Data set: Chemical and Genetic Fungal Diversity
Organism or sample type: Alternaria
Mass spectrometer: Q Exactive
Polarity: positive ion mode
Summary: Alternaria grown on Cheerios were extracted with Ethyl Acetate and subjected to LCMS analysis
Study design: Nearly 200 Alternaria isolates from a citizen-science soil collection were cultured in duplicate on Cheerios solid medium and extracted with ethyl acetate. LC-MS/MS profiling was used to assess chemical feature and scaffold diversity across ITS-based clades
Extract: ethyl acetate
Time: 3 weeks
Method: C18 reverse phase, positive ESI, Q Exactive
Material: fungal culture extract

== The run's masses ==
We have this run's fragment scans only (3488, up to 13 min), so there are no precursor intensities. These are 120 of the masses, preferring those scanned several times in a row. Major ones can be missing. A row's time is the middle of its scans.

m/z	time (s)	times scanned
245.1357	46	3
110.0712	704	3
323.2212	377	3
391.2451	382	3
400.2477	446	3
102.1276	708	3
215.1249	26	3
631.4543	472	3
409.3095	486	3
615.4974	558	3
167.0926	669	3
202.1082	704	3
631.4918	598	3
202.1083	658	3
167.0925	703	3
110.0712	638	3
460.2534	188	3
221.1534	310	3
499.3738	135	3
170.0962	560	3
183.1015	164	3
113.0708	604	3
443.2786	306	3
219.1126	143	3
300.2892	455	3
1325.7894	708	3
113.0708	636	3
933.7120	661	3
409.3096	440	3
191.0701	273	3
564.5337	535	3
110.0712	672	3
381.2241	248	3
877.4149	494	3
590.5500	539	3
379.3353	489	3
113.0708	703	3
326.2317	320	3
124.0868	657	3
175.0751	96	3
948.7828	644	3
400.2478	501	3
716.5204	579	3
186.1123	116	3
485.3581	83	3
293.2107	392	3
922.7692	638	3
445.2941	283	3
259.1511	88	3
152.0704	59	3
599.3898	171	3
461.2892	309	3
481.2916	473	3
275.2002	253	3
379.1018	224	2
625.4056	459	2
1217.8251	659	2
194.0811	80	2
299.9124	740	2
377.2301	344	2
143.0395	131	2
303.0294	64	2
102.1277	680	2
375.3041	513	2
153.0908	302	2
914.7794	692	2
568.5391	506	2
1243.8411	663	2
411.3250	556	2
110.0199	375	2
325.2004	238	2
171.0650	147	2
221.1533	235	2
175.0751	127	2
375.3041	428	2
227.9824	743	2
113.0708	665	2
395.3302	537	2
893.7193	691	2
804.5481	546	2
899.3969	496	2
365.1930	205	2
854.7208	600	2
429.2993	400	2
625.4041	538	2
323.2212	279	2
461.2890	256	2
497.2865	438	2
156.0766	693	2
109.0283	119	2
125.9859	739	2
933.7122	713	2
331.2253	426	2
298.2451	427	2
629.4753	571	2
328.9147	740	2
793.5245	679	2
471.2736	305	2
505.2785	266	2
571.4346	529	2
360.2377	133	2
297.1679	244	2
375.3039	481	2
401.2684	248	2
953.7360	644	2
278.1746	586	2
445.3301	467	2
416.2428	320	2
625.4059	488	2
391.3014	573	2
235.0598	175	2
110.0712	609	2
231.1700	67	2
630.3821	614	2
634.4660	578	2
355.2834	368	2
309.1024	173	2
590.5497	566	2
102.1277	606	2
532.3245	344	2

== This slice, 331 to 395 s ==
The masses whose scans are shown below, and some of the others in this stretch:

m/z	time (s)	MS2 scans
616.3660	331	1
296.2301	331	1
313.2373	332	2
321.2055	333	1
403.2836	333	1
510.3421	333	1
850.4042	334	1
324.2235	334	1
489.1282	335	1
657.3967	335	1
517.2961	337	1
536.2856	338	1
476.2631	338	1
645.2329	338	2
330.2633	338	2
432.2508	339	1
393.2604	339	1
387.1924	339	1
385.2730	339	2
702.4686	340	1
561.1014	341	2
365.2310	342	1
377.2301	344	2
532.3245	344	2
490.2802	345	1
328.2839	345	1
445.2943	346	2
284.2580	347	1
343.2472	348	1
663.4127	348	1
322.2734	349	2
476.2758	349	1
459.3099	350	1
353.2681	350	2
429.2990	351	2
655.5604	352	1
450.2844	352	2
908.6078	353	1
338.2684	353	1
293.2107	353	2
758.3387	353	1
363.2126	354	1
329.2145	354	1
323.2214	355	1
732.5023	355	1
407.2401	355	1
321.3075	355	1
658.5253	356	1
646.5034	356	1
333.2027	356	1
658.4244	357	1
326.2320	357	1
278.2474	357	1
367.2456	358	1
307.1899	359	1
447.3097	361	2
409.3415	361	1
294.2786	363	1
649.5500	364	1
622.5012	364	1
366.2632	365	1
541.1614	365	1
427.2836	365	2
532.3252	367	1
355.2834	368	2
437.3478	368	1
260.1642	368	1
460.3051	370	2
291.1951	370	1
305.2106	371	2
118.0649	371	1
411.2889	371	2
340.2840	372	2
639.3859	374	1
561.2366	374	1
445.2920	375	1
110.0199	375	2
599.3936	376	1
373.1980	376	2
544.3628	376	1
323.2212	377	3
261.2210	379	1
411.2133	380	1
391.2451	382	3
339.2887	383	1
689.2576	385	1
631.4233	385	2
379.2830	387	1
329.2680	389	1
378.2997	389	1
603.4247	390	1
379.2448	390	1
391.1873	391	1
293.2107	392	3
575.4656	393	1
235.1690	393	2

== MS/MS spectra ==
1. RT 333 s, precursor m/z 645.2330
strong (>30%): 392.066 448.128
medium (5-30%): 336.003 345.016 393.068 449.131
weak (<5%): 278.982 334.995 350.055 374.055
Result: Best ion formula, uncertain: C33H39O13+. What was isolated is the M+2 isotope of that ion.

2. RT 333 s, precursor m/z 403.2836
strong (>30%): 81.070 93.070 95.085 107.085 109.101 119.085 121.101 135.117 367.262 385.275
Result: Tentatively terpestacin, CC1=CCC2(C)C(=O)C(O)=C(C(C)CO)C2CC=C(C)C(O)CCC(C)=CCC1 (C25H38O4, [M+H]+).
Fragment ions: 81.070 C6H9+; 93.070 C7H9+; 95.085 C7H11+; 107.085 C8H11+; 109.101 C8H13+; 119.085 C9H11+; 135.117 C10H15+; 367.262 C25H35O2+ (loss of 2 H2O)
Ranked candidates for C25H38O4 [M+H]+: terpestacin, CC1=CCC2(C)C(=O)C(O)=C(C(C)CO)C2CC=C(C)C(O)CCC(C)=CCC1 (51%); not listed (49%)

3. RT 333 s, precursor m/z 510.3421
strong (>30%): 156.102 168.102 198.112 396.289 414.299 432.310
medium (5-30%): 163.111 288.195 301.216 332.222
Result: Likely formula C28H47NO7 ([M+H]+, ion C28H48NO7+).
Fragment ions: 156.102 C8H14NO2+; 163.111 C11H15O+; 168.102 C9H14NO2+; 198.112 C10H16NO3+; 288.195 C18H26NO2+; 301.216 C20H29O2+; 332.222 C20H30NO3+ (loss of C8H18O4); 396.289 C26H38NO2+; 414.299 C26H40NO3+; 432.310 C26H42NO4+ (loss of C2H6O3)

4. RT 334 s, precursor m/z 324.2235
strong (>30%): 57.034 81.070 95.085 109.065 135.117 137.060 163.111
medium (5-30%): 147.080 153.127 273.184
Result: Fragments with one fitting formula: 109.065 C7H9O+, 95.085 C7H11+, 81.070 C6H9+, 57.034 C3H5O+. Formula: undetermined. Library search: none.

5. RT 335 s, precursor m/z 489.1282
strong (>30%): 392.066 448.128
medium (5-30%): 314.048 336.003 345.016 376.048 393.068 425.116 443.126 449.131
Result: Likely formula C23H27ClO8 ([M+Na]+, ion C23H27ClNaO8+). Another ion of the same compound would help confirm this.
Fragment ions: 336.003 C15H9ClO7+•; 392.066 C19H17ClO7+•; 448.128 C23H25ClO7+•

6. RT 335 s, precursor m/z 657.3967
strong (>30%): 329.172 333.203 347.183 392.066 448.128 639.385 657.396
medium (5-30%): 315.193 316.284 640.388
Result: Likely formula C36H58O9 ([M+Na]+, ion C36H58NaO9+).
Fragment ions: 315.193 C18H28NaO3+; 329.172 C18H26NaO4+; 333.203 C18H30NaO4+; 347.183 C18H28NaO5+; 639.385 C36H56NaO8+ (loss of H2O); 657.396 C36H58NaO9+ precursor

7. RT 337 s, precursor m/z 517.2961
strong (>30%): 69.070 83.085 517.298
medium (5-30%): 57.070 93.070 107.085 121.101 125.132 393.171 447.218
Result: Fragments with one fitting formula: 125.132 C9H17+, 107.085 C8H11+, 93.070 C7H9+, 83.085 C6H11+, 69.070 C5H9+, 57.070 C4H9+. Tentative formulas, best first: C21H45N2O12+, score 0.31. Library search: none.

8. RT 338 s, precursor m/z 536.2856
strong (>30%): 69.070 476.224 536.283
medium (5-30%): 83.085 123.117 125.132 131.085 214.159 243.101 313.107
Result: Best ion formula, uncertain: C28H42NO9+. A better scan would help confirm this.
Fragment ions: 69.070 C5H9+; 83.085 C6H11+; 123.117 C9H15+; 125.132 C9H17+; 131.085 C10H11+; 214.159 C15H20N+; 243.101 C15H15O3+; 536.283 C28H42NO9+ precursor

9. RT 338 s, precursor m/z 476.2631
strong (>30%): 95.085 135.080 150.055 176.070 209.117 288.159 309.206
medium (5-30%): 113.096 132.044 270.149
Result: The ion is C26H38NO7+.
Fragment ions: 95.085 C7H11+; 113.096 C7H13O+; 132.044 C8H6NO+; 135.080 C9H11O+; 150.055 C8H8NO2+; 176.070 C10H10NO2+; 209.117 C12H17O3+; 270.149 C17H20NO2+; 288.159 C17H22NO3+ (loss of C9H16O4); 309.206 C18H29O4+ (loss of C8H9NO3)

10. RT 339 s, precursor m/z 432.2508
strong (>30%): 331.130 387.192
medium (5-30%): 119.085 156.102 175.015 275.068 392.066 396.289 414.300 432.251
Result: Mass differences fit C2H7N to 387.192. Fragments with one fitting formula: 156.102 C8H14NO2+, 119.085 C9H11+. Tentative formulas, best first: C21H39NO6P+, score 0.09. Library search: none.

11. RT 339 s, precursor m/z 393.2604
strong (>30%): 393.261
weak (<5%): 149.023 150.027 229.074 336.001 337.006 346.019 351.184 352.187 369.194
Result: Best ion formula, uncertain: C21H38NaO5+. Another ion of the same compound would help confirm this.

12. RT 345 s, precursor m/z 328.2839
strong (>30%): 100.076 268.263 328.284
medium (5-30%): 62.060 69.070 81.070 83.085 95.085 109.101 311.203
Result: Best ion formula, uncertain: C19H38NO3+.
Fragment ions: 62.060 C2H8NO+; 69.070 C5H9+; 81.070 C6H9+; 83.085 C6H11+; 95.085 C7H11+; 100.076 C5H10NO+; 109.101 C8H13+; 268.263 C17H34NO+ (loss of C2H4O2); 328.284 C19H38NO3+ precursor

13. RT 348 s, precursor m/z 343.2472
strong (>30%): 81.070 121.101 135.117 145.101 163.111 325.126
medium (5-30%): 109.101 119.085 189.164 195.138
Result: Likely formula C19H34O5 ([M+H]+, ion C19H35O5+).
Fragment ions: 81.070 C6H9+; 109.101 C8H13+; 119.085 C9H11+; 135.117 C10H15+; 145.101 C11H13+; 163.111 C11H15O+; 195.138 C12H19O2+ (loss of C7H16O3)

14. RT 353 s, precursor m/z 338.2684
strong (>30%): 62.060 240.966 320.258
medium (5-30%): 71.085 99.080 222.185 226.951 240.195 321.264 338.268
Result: Likely the lipid NAE 18:3;O (C20H35NO3, [M+H]+).
Fragment ions: 62.060 C2H8NO+; 71.085 C5H11+; 99.080 C6H11O+; 222.185 C14H24NO+ (loss of C6H12O2); 240.195 C14H26NO2+ (loss of C6H10O); 320.258 C20H34NO2+ (loss of H2O); 338.268 C20H36NO3+ precursor

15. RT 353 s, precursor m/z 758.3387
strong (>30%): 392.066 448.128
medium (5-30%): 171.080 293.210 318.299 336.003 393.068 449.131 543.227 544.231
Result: Formula: undetermined. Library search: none.

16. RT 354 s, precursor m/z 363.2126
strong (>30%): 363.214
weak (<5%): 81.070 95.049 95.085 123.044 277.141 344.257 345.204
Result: Best ion formula, uncertain: C19H32NaO5+. A better scan would help confirm this.
Fragment ions: 81.070 C6H9+; 95.049 C6H7O+; 95.085 C7H11+; 123.044 C7H7O2+; 277.141 C14H22NaO4+ (loss of C5H10O); 345.204 C19H30NaO4+ (loss of H2O); 363.214 C19H32NaO5+ precursor

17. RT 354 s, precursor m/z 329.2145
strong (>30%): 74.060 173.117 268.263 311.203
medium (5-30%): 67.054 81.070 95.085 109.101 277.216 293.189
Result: Mass differences fit H2O to 311.203. Fragments with one fitting formula: 173.117 C9H17O3+, 109.101 C8H13+, 95.085 C7H11+, 81.070 C6H9+, 74.060 C3H8NO+, 67.054 C5H7+. Formula: undetermined. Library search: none.

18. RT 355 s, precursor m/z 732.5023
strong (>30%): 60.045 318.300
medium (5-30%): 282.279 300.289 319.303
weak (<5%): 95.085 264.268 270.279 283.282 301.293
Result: Fragments with one fitting formula: 60.045 C2H6NO+. Tentative formulas, best first: C42H70NO9+, score 0.30. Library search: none.

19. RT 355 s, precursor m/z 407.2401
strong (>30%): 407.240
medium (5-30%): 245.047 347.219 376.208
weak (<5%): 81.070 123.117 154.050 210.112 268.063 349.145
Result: Likely formula C21H36O6 ([M+Na]+, ion C21H36NaO6+).

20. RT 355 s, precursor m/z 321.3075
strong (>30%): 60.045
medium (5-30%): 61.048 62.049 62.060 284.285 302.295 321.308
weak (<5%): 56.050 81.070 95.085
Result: Fragments with one fitting formula: 62.060 C2H8NO+, 60.045 C2H6NO+. Formula: undetermined. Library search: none.

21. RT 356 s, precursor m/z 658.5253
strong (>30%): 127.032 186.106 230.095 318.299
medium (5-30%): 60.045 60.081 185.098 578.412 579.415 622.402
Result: Best ion formula, uncertain: C37H72NO8+. A better scan would help confirm this.

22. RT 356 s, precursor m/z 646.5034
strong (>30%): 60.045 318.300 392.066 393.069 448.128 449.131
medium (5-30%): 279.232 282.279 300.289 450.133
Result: Best ion formula, uncertain: C39H68NO6+. Much of the strong signal is not assigned to this ion.

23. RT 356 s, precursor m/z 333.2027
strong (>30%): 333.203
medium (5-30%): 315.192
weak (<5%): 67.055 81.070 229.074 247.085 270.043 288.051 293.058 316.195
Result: Likely formula C18H30O4 ([M+Na]+, ion C18H30NaO4+).
Fragment ions: 315.192 C18H28NaO3+ (loss of H2O); 333.203 C18H30NaO4+ precursor

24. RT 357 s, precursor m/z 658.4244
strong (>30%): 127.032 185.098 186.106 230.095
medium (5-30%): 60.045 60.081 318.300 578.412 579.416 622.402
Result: Fragments with one fitting formula: 60.081 C3H10N+, 60.045 C2H6NO+. Formula: undetermined. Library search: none.

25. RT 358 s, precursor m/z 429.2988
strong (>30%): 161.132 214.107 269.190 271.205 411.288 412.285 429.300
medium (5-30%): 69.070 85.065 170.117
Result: Likely formula C27H40O4 ([M+H]+, ion C27H41O4+).
Fragment ions: 69.070 C5H9+; 85.065 C5H9O+; 161.132 C12H17+; 269.190 C19H25O+ (loss of C8H16O3); 271.205 C19H27O+ (loss of C8H14O3); 411.288 C27H39O3+ (loss of H2O); 429.300 C27H41O4+ precursor
Ranked candidates for C27H40O4 [M+H]+: CC1C2C(CC3C4CCC5=CC(=O)CCC5(C)C4CCC32C)OC12CCC(C)(CO)O2 (in silico) (6%); CC1C2C(CC3C4CC=C5CC(=O)CCC5(C)C4CCC32C)OC12CCC(C)(O)CO2 (4%); CC(CCC1OC2CC3C4CCC5=CC(=O)CCC5(C)C4CCC3(C)C2C1C)C(=O)O (4%); not listed (86%)

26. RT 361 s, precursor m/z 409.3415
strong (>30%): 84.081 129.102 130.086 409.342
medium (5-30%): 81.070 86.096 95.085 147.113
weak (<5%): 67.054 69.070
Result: Likely formula C24H44N2O3 ([M+H]+, ion C24H45N2O3+).
Fragment ions: 67.054 C5H7+; 69.070 C5H9+; 81.070 C6H9+; 84.081 C5H10N+; 86.096 C5H12N+; 95.085 C7H11+; 129.102 C6H13N2O+; 130.086 C6H12NO2+; 147.113 C6H15N2O2+; 409.342 C24H45N2O3+ precursor

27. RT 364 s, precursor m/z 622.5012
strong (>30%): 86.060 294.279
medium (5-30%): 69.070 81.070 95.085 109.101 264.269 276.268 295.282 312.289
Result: Fragments with one fitting formula: 109.101 C8H13+, 95.085 C7H11+, 86.060 C4H8NO+, 81.070 C6H9+, 69.070 C5H9+. Formula: undetermined. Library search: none.

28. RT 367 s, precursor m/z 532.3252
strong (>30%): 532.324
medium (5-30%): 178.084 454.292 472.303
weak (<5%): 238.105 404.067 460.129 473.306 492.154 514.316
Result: Likely formula C28H47NO7 ([M+Na]+, ion C28H47NNaO7+).
Fragment ions: 178.084 C8H13NNaO2+; 238.105 C10H17NNaO4+; 454.292 C26H41NNaO4+ (loss of C2H6O3); 472.303 C26H43NNaO5+ (loss of C2H4O2); 532.324 C28H47NNaO7+ precursor

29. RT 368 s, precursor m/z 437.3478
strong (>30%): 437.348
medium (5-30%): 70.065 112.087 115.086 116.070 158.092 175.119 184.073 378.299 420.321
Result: Likely formula C24H44N4O3 ([M+H]+, ion C24H45N4O3+). Likely class: Carboxylic acids and derivatives.
Fragment ions: 70.065 C4H8N+; 112.087 C5H10N3+; 115.086 C5H11N2O+; 116.070 C5H10NO2+; 158.092 C6H12N3O2+; 175.119 C6H15N4O2+; 378.299 C23H40NO3+ (loss of CH5N3); 420.321 C24H42N3O3+ (loss of NH3); 437.348 C24H45N4O3+ precursor

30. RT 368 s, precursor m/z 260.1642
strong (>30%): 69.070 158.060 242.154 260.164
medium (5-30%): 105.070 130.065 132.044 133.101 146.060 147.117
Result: The ion is C16H22NO2+.
Fragment ions: 69.070 C5H9+ (loss of C11H13NO2); 105.070 C8H9+ (loss of C8H13NO2); 130.065 C9H8N+ (loss of C7H14O2); 132.044 C8H6NO+ (loss of C8H16O); 133.101 C10H13+ (loss of C6H9NO2); 146.060 C9H8NO+ (loss of C7H14O); 147.117 C11H15+ (loss of C5H7NO2); 158.060 C10H8NO+ (loss of C6H14O); 242.154 C16H20NO+ (loss of H2O); 260.164 C16H22NO2+ precursor

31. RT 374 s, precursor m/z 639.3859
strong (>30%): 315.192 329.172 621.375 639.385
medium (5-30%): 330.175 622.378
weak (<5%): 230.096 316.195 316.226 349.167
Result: Likely formula C36H56O8 ([M+Na]+, ion C36H56NaO8+).
Fragment ions: 315.192 C18H28NaO3+; 329.172 C18H26NaO4+; 621.375 C36H54NaO7+ (loss of H2O); 639.385 C36H56NaO8+ precursor

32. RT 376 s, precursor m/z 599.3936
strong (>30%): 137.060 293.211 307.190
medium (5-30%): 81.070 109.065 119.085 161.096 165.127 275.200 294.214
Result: The ion is C36H55O7+.
Fragment ions: 81.070 C6H9+; 109.065 C7H9O+; 119.085 C9H11+; 137.060 C8H9O2+; 161.096 C11H13O+; 165.127 C11H17O+; 275.200 C18H27O2+; 293.211 C18H29O3+; 307.190 C18H27O4+

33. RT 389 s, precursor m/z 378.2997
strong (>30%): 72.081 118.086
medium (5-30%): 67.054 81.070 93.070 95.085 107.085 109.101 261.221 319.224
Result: The ion is C23H40NO3+. Likely class: Carboxylic acids and derivatives.
Fragment ions: 67.054 C5H7+; 72.081 C4H10N+; 81.070 C6H9+; 93.070 C7H9+; 95.085 C7H11+; 107.085 C8H11+; 109.101 C8H13+; 118.086 C5H12NO2+; 261.221 C18H29O+ (loss of C5H11NO2)

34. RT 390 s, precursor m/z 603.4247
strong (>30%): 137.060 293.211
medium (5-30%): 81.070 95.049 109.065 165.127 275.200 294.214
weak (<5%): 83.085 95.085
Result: Best ion formula, uncertain: C36H59O7+.
Fragment ions: 81.070 C6H9+; 95.049 C6H7O+; 109.065 C7H9O+; 137.060 C8H9O2+; 165.127 C11H17O+; 275.200 C18H27O2+; 293.211 C18H29O3+

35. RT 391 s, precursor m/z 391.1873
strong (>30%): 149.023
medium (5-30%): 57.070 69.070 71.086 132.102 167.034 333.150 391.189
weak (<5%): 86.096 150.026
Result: The ion is C23H28NaO4+. Another ion of the same compound would help confirm this.
Fragment ions: 57.070 C4H9+; 69.070 C5H9+; 71.086 C5H11+; 149.023 C8H5O3+; 167.034 C8H7O4+; 391.189 C23H28NaO4+ precursor

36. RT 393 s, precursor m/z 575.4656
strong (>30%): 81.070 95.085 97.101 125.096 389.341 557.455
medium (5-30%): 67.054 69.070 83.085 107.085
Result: Best ion formula, uncertain: C36H63O5+. Another ion of the same compound would help confirm this.
Fragment ions: 67.054 C5H7+; 69.070 C5H9+; 81.070 C6H9+; 83.085 C6H11+; 95.085 C7H11+; 97.101 C7H13+; 107.085 C8H11+; 125.096 C8H13O+; 389.341 C26H45O2+ (loss of C10H18O3); 557.455 C36H61O4+ (loss of H2O)

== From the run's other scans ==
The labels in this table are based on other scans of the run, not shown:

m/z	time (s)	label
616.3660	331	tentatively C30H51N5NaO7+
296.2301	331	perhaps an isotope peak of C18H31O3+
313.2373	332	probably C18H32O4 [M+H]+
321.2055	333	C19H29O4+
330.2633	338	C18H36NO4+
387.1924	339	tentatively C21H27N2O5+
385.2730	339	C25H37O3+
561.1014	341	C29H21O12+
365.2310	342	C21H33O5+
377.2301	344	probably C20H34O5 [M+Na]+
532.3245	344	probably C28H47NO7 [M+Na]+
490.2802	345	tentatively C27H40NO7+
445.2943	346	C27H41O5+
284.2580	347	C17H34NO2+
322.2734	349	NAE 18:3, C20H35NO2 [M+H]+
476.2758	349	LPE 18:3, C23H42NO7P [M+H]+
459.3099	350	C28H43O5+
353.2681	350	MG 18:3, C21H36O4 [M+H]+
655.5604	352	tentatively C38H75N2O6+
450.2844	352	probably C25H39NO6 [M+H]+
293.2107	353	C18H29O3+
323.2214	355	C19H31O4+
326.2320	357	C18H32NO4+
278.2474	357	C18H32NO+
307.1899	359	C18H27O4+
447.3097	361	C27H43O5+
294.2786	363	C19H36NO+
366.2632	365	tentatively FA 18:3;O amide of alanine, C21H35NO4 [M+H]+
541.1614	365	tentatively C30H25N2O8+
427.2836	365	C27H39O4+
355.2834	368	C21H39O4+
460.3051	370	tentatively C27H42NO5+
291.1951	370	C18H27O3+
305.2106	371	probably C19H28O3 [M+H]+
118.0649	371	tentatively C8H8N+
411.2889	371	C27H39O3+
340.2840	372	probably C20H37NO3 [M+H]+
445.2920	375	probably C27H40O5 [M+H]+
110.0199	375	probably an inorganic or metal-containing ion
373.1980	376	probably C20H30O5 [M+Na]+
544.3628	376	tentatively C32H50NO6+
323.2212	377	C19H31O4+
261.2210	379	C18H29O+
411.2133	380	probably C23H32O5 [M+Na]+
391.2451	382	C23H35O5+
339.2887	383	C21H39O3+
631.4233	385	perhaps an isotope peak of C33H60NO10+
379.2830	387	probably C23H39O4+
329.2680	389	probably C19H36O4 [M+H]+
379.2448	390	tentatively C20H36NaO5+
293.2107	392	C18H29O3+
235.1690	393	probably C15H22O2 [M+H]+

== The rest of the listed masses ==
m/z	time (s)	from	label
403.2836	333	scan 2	tentatively terpestacin, C25H38O4 [M+H]+
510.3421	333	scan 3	probably C28H47NO7 [M+H]+
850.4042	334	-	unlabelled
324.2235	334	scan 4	unlabelled
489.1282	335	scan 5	probably C23H27ClO8 [M+Na]+
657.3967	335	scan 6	probably C36H58O9 [M+Na]+
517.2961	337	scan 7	unlabelled
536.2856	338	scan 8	tentatively C28H42NO9+
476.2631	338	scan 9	C26H38NO7+
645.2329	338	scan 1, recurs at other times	perhaps an isotope peak of C33H39O13+ (perhaps background, or a peak's tail)
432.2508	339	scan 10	unlabelled
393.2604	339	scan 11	tentatively C21H38NaO5+
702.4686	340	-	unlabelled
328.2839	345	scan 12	tentatively C19H38NO3+
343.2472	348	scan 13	probably C19H34O5 [M+H]+
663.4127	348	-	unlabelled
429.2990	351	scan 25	probably C27H40O4 [M+H]+
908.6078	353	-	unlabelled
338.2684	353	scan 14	likely NAE 18:3;O, C20H35NO3 [M+H]+
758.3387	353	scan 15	unlabelled
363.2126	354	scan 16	tentatively C19H32NaO5+
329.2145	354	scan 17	unlabelled
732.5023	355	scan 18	unlabelled
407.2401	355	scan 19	probably C21H36O6 [M+Na]+
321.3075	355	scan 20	unlabelled
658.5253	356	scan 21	tentatively C37H72NO8+
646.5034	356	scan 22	tentatively C39H68NO6+ (the spectrum may be mixed)
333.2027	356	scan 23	probably C18H30O4 [M+Na]+
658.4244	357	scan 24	unlabelled
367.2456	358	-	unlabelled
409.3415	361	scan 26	probably C24H44N2O3 [M+H]+
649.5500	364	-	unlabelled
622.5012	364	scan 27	unlabelled
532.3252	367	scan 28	probably C28H47NO7 [M+Na]+
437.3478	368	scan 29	probably C24H44N4O3 [M+H]+
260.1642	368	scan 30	C16H22NO2+
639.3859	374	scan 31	probably C36H56O8 [M+Na]+
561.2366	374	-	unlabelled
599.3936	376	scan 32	C36H55O7+
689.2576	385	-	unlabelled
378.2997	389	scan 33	C23H40NO3+
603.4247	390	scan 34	tentatively C36H59O7+
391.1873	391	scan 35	probably C23H28NaO4+
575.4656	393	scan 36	tentatively C36H63O5+